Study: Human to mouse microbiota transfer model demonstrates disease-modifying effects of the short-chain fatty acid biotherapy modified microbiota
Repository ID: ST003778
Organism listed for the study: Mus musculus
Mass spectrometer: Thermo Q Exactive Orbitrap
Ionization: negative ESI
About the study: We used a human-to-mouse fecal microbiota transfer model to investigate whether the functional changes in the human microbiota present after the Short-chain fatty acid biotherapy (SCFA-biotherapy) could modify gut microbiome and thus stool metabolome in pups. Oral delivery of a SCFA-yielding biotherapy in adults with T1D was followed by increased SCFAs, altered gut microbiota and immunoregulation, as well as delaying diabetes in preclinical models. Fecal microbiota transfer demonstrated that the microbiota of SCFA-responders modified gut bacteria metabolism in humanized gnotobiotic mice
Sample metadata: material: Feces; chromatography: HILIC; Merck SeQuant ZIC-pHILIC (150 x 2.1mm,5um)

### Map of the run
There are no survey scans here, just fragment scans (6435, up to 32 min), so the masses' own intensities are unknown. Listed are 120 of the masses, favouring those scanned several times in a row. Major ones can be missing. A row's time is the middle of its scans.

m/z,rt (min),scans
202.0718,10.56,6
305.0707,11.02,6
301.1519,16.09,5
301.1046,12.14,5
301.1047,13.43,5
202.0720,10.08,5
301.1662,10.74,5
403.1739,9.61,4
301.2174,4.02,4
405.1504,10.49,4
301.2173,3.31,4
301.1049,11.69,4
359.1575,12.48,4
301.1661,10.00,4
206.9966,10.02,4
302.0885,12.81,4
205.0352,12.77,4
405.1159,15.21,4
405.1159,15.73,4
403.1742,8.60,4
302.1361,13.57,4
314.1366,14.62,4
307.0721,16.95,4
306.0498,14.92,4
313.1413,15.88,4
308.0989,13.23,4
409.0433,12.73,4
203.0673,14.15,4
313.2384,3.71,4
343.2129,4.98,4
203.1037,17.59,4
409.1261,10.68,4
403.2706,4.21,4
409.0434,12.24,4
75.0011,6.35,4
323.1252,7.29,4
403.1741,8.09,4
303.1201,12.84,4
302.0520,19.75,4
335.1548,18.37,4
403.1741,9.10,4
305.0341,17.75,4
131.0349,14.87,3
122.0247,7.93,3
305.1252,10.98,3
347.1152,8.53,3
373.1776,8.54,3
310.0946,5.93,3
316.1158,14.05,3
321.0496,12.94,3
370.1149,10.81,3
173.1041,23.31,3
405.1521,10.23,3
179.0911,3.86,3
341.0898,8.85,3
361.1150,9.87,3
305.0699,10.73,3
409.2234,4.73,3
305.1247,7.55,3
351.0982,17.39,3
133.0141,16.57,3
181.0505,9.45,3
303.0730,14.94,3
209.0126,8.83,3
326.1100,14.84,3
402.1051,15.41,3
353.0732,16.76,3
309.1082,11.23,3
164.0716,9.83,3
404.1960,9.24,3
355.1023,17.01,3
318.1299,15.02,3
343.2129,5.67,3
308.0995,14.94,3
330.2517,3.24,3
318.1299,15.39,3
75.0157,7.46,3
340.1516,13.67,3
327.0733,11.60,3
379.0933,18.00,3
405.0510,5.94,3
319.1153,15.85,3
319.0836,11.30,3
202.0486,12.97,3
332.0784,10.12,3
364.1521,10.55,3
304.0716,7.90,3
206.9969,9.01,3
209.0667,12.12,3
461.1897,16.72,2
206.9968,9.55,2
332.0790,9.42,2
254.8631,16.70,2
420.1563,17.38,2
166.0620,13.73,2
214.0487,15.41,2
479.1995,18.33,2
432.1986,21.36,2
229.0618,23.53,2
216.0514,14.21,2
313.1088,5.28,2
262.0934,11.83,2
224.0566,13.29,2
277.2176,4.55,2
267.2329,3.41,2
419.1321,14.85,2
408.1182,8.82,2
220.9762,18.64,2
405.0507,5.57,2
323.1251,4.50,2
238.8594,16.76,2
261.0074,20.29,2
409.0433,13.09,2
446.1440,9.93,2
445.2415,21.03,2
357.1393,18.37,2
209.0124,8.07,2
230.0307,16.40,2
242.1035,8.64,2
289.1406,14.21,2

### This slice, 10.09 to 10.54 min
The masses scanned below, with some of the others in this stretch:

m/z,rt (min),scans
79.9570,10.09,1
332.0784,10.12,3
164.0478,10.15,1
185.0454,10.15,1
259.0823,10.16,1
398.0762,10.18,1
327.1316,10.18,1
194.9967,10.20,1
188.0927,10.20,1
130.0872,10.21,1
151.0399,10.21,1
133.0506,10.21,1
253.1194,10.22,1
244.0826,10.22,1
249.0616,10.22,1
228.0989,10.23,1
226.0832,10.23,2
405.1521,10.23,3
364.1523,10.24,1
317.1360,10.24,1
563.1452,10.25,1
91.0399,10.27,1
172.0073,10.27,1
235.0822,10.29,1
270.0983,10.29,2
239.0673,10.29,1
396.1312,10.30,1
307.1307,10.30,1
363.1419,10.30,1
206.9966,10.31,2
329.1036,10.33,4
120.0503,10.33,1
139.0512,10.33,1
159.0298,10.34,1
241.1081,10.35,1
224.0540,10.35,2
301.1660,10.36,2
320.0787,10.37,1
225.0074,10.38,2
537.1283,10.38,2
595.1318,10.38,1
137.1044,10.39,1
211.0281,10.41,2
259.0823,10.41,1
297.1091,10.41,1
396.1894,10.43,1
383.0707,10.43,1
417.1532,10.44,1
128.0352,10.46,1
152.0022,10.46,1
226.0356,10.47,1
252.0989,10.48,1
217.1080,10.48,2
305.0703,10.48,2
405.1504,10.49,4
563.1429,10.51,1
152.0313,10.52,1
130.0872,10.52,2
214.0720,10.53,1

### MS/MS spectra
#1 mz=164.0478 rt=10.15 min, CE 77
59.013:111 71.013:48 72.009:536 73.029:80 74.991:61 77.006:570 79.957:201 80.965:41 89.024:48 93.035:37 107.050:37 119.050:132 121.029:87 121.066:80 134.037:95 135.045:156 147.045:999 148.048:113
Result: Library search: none. No formula scored well. By mass alone: 73.029 C3H5O2-, 72.009 C2H2NO2-, 59.013 C2H3O2-. The spectrum may be mixed.

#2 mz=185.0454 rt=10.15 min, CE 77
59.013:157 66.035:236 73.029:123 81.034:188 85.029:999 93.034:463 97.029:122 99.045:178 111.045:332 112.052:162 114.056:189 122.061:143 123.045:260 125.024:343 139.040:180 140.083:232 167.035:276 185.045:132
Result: The ion is C8H9O5-. Confidence 0.99.
Assigned peaks:
- m/z 59.013 C2H3O2-
- m/z 73.029 C3H5O2-
- m/z 81.034 C5H5O-
- m/z 85.029 C4H5O2-
- m/z 93.034 C6H5O-
- m/z 97.029 C5H5O2-
- m/z 99.045 C5H7O2-
- m/z 111.045 C6H7O2-
- m/z 123.045 C7H7O2-
- m/z 125.024 C6H5O3-
- m/z 139.040 C7H7O3-
- m/z 167.035 C8H7O4-
- m/z 185.045 C8H9O5- precursor

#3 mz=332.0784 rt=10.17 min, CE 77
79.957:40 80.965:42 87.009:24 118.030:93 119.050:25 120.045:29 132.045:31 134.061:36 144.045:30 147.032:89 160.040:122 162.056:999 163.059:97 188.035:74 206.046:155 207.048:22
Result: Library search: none. Ranked ion formulas (unconfirmed): C16H14NO7- 0.31.

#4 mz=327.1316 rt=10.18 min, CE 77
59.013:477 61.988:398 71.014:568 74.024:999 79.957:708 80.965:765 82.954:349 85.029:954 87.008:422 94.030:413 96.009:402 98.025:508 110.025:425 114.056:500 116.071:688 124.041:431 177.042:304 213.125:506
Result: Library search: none. No formula scored well. By mass alone: 124.041 C6H6NO2-, 116.071 C5H10NO2-, 114.056 C5H8NO2-, 110.025 C5H4NO2-, 98.025 C4H4NO2-, 96.009 C4H2NO2-, 94.030 C5H4NO-, 87.008 C3H3O3-, 85.029 C4H5O2-, 74.024 C2H4NO2-, 71.014 C3H3O2-, 59.013 C2H3O2-. The spectrum may be mixed.

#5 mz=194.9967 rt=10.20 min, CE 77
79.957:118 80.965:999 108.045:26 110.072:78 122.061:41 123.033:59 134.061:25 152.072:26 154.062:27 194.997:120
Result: C5H7O6S-; most likely C5H8O6S as [M-H]-. No structure assigned. Confidence 0.98.
Assigned peaks:
- m/z 80.965 HO3S-
- m/z 194.997 C5H7O6S- precursor

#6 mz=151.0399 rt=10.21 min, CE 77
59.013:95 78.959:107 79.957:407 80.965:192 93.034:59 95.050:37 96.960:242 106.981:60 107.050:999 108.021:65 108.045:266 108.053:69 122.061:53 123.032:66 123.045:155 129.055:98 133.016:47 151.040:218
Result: C8H7O3-; most likely C8H8O3 as [M-H]-. No structure assigned.

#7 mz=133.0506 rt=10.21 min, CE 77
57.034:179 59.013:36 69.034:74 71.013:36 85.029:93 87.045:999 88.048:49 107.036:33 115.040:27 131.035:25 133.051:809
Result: The ion is C5H9O4-. Confidence 0.92.
Assigned peaks:
- m/z 57.034 C3H5O-
- m/z 69.034 C4H5O-
- m/z 85.029 C4H5O2-
- m/z 87.045 C4H7O2-
- m/z 133.051 C5H9O4- precursor

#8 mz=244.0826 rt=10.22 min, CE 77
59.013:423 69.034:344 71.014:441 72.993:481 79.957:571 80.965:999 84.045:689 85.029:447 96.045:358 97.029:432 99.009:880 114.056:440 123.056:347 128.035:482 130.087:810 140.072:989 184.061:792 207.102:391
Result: Tentative composition C10H14NO6-. Confidence 0.52.
Assigned peaks:
- m/z 59.013 C2H3O2-
- m/z 69.034 C4H5O-
- m/z 71.014 C3H3O2-
- m/z 72.993 C2HO3-
- m/z 84.045 C4H6NO-
- m/z 85.029 C4H5O2-
- m/z 96.045 C5H6NO-
- m/z 97.029 C5H5O2-
- m/z 99.009 C4H3O3-
- m/z 114.056 C5H8NO2-
- m/z 128.035 C5H6NO3-
- m/z 130.087 C6H12NO2-
- m/z 140.072 C7H10NO2-
- m/z 184.061 C8H10NO4-

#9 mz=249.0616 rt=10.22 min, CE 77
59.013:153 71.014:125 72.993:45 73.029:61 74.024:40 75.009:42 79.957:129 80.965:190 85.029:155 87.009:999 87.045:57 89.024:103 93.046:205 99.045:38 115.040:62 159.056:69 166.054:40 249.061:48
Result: Tentative composition C9H13O8-. Confidence 0.89.
Assigned peaks:
- m/z 59.013 C2H3O2-
- m/z 71.014 C3H3O2-
- m/z 72.993 C2HO3-
- m/z 73.029 C3H5O2-
- m/z 75.009 C2H3O3-
- m/z 85.029 C4H5O2-
- m/z 87.009 C3H3O3-
- m/z 87.045 C4H7O2-
- m/z 89.024 C3H5O3-
- m/z 115.040 C5H7O3-
- m/z 249.061 C9H13O8- precursor

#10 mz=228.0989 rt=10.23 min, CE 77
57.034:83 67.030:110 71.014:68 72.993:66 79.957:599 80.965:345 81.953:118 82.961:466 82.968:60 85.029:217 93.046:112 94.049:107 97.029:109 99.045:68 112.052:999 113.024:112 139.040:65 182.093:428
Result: Tentative composition C9H14N3O4-. Confidence 0.63.
Assigned peaks:
- m/z 57.034 C3H5O-
- m/z 67.030 C3H3N2-
- m/z 71.014 C3H3O2-
- m/z 72.993 C2HO3-
- m/z 85.029 C4H5O2-
- m/z 93.046 C5H5N2-
- m/z 97.029 C5H5O2-
- m/z 99.045 C5H7O2-
- m/z 112.052 C4H6N3O-
- m/z 113.024 C5H5O3-
- m/z 139.040 C7H7O3-
- m/z 182.093 C8H12N3O2-

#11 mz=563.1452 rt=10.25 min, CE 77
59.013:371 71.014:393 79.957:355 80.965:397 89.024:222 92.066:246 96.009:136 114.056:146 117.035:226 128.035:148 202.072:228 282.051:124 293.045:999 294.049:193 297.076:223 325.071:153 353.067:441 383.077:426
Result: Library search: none. No formula scored well. By mass alone: 128.035 C5H6NO3-, 114.056 C5H8NO2-, 96.009 C4H2NO2-, 89.024 C3H5O3-, 71.014 C3H3O2-, 59.013 C2H3O2-.

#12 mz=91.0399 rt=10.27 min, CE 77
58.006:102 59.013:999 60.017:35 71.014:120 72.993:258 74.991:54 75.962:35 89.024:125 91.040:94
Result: Likely Glycerol, OCC(O)CO (C3H8O3, [M-H]-). Confidence 0.79. Likely class: Organooxygen compounds.
Ranked candidates for C3H8O3 [M-H]-:
- Glycerol, OCC(O)CO, p=0.79
- something else, p=0.21
Assigned peaks:
- m/z 59.013 C2H3O2-
- m/z 91.040 C3H7O3- precursor

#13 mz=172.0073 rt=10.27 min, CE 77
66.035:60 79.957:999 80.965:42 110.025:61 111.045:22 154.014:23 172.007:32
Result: Reads as inorganic or metal-containing ion. Confidence 0.80.

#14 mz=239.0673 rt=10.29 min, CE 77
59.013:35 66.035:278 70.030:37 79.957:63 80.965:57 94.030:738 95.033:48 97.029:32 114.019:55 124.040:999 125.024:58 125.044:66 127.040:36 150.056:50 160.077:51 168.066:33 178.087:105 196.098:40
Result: C10H11N2O5-; most likely C10H12N2O5 as [M-H]-. No structure assigned. Confidence 0.93. Likely class: Carboxylic acids and derivatives.
Assigned peaks:
- m/z 66.035 C4H4N-
- m/z 94.030 C5H4NO-
- m/z 114.019 C4H4NO3-
- m/z 124.040 C6H6NO2-
- m/z 125.024 C6H5O3-
- m/z 150.056 C8H8NO2-

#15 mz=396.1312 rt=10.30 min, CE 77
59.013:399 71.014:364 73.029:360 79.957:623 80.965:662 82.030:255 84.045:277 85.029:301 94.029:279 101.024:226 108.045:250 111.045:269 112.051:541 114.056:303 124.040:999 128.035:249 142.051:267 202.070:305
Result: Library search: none. Ranked ion formulas (unconfirmed): C19H26NO4S2- 0.15. By mass alone: 142.051 C6H8NO3-, 128.035 C5H6NO3-, 124.040 C6H6NO2-, 114.056 C5H8NO2-, 112.051 C4H6N3O-, 111.045 C6H7O2-, 108.045 C6H6NO-, 101.024 C4H5O3-, 94.029 C5H4NO-, 85.029 C4H5O2-, 84.045 C4H6NO-, 82.030 C4H4NO-, 73.029 C3H5O2-, 71.014 C3H3O2-, 59.013 C2H3O2-.

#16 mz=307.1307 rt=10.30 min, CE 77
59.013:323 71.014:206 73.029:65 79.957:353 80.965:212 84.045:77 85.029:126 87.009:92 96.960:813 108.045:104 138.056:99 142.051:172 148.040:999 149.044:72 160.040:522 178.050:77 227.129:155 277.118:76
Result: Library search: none. No formula scored well. By mass alone: 142.051 C6H8NO3-, 138.056 C7H8NO2-, 108.045 C6H6NO-, 87.009 C3H3O3-, 85.029 C4H5O2-, 84.045 C4H6NO-, 73.029 C3H5O2-, 71.014 C3H3O2-, 59.013 C2H3O2-. The spectrum may be mixed.

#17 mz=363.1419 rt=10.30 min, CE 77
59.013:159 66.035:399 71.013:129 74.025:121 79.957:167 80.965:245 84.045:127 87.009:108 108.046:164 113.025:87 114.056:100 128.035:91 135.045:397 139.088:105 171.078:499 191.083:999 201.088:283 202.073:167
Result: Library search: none. Ranked ion formulas (unconfirmed): C15H27N2O4S2- 0.34; C15H19N6O5- 0.14; C14H23N2O9- 0.13. By mass alone: 171.078 C7H11N2O3-, 139.088 C7H11N2O-, 128.035 C5H6NO3-, 114.056 C5H8NO2-, 113.025 C5H5O3-, 108.046 C6H6NO-, 87.009 C3H3O3-, 84.045 C4H6NO-, 74.025 C2H4NO2-, 71.013 C3H3O2-, 66.035 C4H4N-, 59.013 C2H3O2-. The spectrum may be mixed.

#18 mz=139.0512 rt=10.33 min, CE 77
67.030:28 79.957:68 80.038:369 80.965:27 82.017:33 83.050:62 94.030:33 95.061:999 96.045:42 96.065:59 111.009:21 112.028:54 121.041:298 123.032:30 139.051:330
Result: The ion is C6H7N2O2-. Confidence 1.00. Likely class: Azoles.
Assigned peaks:
- m/z 80.038 C4H4N2-•
- m/z 83.050 C5H7O-
- m/z 95.061 C5H7N2-
- m/z 96.045 C5H6NO-
- m/z 121.041 C6H5N2O-
- m/z 139.051 C6H7N2O2- precursor

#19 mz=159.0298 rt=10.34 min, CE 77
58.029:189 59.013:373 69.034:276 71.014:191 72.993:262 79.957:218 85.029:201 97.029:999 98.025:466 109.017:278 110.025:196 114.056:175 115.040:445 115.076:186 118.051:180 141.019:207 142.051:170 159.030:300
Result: The ion is C6H7O5-. Confidence 1.00.
Assigned peaks:
- m/z 59.013 C2H3O2-
- m/z 69.034 C4H5O-
- m/z 71.014 C3H3O2-
- m/z 72.993 C2HO3-
- m/z 85.029 C4H5O2-
- m/z 97.029 C5H5O2-
- m/z 115.040 C5H7O3-
- m/z 141.019 C6H5O4-
- m/z 159.030 C6H7O5- precursor

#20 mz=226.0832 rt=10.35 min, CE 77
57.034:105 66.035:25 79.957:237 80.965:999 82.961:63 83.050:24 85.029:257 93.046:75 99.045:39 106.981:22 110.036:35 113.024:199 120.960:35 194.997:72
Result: The ion is C9H12N3O4-. Some main peaks are unassigned, so the spectrum may be mixed.

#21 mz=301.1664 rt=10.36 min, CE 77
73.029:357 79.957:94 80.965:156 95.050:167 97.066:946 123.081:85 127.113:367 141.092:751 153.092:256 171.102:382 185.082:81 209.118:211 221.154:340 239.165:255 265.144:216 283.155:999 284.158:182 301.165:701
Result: C15H25O6-; most likely C15H26O6 as [M-H]-. No structure assigned. Confidence 0.99.
Assigned peaks:
- m/z 73.029 C3H5O2-
- m/z 95.050 C6H7O-
- m/z 97.066 C6H9O-
- m/z 123.081 C8H11O-
- m/z 127.113 C8H15O-
- m/z 141.092 C8H13O2-
- m/z 153.092 C9H13O2-
- m/z 171.102 C9H15O3-
- m/z 185.082 C9H13O4-
- m/z 209.118 C12H17O3-
- m/z 221.154 C14H21O2-
- m/z 239.165 C14H23O3-
- m/z 265.144 C15H21O4-
- m/z 283.155 C15H23O5-
- m/z 301.165 C15H25O6- precursor

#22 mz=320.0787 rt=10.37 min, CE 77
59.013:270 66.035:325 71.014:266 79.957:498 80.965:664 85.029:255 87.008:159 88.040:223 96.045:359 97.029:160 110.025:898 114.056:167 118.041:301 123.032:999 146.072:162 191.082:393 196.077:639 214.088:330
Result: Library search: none. No formula scored well. By mass alone: 146.072 C8H8N3-, 118.041 C6H4N3-, 114.056 C5H8NO2-, 110.025 C5H4NO2-, 97.029 C5H5O2-, 96.045 C5H6NO-, 88.040 C3H6NO2-, 87.008 C3H3O3-, 85.029 C4H5O2-, 71.014 C3H3O2-, 66.035 C4H4N-, 59.013 C2H3O2-.

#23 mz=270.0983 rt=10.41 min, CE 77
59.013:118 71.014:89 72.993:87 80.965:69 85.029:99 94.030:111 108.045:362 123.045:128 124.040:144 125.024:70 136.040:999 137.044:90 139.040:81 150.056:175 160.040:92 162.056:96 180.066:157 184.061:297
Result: Tentative composition C12H16NO6-. Confidence 0.79.
Assigned peaks:
- m/z 59.013 C2H3O2-
- m/z 71.014 C3H3O2-
- m/z 72.993 C2HO3-
- m/z 85.029 C4H5O2-
- m/z 94.030 C5H4NO-
- m/z 108.045 C6H6NO-
- m/z 123.045 C7H7O2-
- m/z 124.040 C6H6NO2-
- m/z 125.024 C6H5O3-
- m/z 136.040 C7H6NO2-
- m/z 139.040 C7H7O3-
- m/z 150.056 C8H8NO2-
- m/z 160.040 C9H6NO2-
- m/z 162.056 C9H8NO2-
- m/z 180.066 C9H10NO3-
- m/z 184.061 C8H10NO4-

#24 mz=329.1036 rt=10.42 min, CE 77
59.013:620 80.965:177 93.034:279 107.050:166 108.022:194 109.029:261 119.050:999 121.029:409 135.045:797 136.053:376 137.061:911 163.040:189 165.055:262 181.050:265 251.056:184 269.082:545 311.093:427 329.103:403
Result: The ion is C18H17O6-. Confidence 0.97.
Assigned peaks:
- m/z 59.013 C2H3O2-
- m/z 93.034 C6H5O-
- m/z 107.050 C7H7O-
- m/z 108.022 C6H4O2-•
- m/z 109.029 C6H5O2-
- m/z 119.050 C8H7O-
- m/z 121.029 C7H5O2-
- m/z 135.045 C8H7O2-
- m/z 136.053 C8H8O2-•
- m/z 137.061 C8H9O2-
- m/z 163.040 C9H7O3-
- m/z 165.055 C9H9O3-
- m/z 181.050 C9H9O4-
- m/z 251.056 C12H11O6-
- m/z 269.082 C16H13O4-
- m/z 311.093 C18H15O5-
- m/z 329.103 C18H17O6- precursor

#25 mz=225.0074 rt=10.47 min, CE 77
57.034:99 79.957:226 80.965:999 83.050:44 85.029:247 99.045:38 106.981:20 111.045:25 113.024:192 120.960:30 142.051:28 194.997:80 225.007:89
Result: C6H9O7S-; most likely C6H10O7S as [M-H]-. No structure assigned. Confidence 0.99.
Assigned peaks:
- m/z 57.034 C3H5O-
- m/z 80.965 HO3S-
- m/z 83.050 C5H7O-
- m/z 85.029 C4H5O2-
- m/z 113.024 C5H5O3-
- m/z 194.997 C5H7O6S-
- m/z 225.007 C6H9O7S- precursor

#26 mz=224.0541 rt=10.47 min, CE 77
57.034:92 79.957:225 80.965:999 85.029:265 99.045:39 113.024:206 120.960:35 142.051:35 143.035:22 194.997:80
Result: The ion is C8H11NNaO5-. This ion alone may not settle the call. Some main peaks are unassigned, so the spectrum may be mixed.

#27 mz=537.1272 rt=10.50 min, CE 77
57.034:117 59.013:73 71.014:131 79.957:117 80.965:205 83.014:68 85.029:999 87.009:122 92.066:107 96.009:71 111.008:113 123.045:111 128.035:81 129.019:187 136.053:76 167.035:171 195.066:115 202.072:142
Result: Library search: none. No formula scored well. By mass alone: 129.019 C5H5O4-, 128.035 C5H6NO3-, 123.045 C7H7O2-, 111.008 C5H3O3-, 96.009 C4H2NO2-, 87.009 C3H3O3-, 85.029 C4H5O2-, 83.014 C4H3O2-, 71.014 C3H3O2-, 59.013 C2H3O2-, 57.034 C3H5O-.

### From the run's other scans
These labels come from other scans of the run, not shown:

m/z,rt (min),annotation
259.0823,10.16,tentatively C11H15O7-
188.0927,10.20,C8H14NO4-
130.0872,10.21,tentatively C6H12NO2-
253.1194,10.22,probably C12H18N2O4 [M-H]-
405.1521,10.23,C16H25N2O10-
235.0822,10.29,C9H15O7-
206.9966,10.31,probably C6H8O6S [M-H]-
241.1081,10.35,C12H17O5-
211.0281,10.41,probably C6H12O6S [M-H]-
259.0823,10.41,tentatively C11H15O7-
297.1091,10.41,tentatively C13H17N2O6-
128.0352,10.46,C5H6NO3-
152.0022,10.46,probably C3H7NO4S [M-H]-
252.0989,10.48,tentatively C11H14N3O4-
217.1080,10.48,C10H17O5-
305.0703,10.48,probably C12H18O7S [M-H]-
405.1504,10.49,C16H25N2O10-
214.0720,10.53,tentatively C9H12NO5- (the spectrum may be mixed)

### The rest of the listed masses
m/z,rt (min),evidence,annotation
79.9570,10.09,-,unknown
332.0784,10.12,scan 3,unknown
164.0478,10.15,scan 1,unknown
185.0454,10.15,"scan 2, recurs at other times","C8H9O5- (perhaps background, or a peak's tail)"
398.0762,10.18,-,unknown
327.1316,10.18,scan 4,unknown
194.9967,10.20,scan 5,probably C5H8O6S [M-H]-
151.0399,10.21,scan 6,probably C8H8O3 [M-H]-
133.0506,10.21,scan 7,C5H9O4-
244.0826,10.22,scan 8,tentatively C10H14NO6-
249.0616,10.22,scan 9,tentatively C9H13O8-
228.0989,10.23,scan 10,tentatively C9H14N3O4-
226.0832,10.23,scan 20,probably C9H12N3O4- (the spectrum may be mixed)
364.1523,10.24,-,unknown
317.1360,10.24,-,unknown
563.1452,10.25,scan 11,unknown
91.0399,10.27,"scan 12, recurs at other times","likely Glycerol, C3H8O3 [M-H]- (perhaps background, or a peak's tail)"
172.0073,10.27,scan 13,probably an inorganic or metal-containing ion
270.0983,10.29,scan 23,tentatively C12H16NO6-
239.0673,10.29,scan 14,probably C10H12N2O5 [M-H]-
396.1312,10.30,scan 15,unknown
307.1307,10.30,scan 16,unknown
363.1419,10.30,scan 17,unknown
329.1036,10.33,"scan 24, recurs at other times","C18H17O6- (perhaps background, or a peak's tail)"
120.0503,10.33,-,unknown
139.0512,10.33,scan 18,C6H7N2O2-
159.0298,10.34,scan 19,C6H7O5-
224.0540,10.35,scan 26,probably C8H11NNaO5- (the spectrum may be mixed)
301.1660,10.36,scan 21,probably C15H26O6 [M-H]-
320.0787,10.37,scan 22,unknown
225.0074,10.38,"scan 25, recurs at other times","probably C6H10O7S [M-H]- (perhaps background, or a peak's tail)"
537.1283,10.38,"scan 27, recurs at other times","unknown (perhaps background, or a peak's tail)"
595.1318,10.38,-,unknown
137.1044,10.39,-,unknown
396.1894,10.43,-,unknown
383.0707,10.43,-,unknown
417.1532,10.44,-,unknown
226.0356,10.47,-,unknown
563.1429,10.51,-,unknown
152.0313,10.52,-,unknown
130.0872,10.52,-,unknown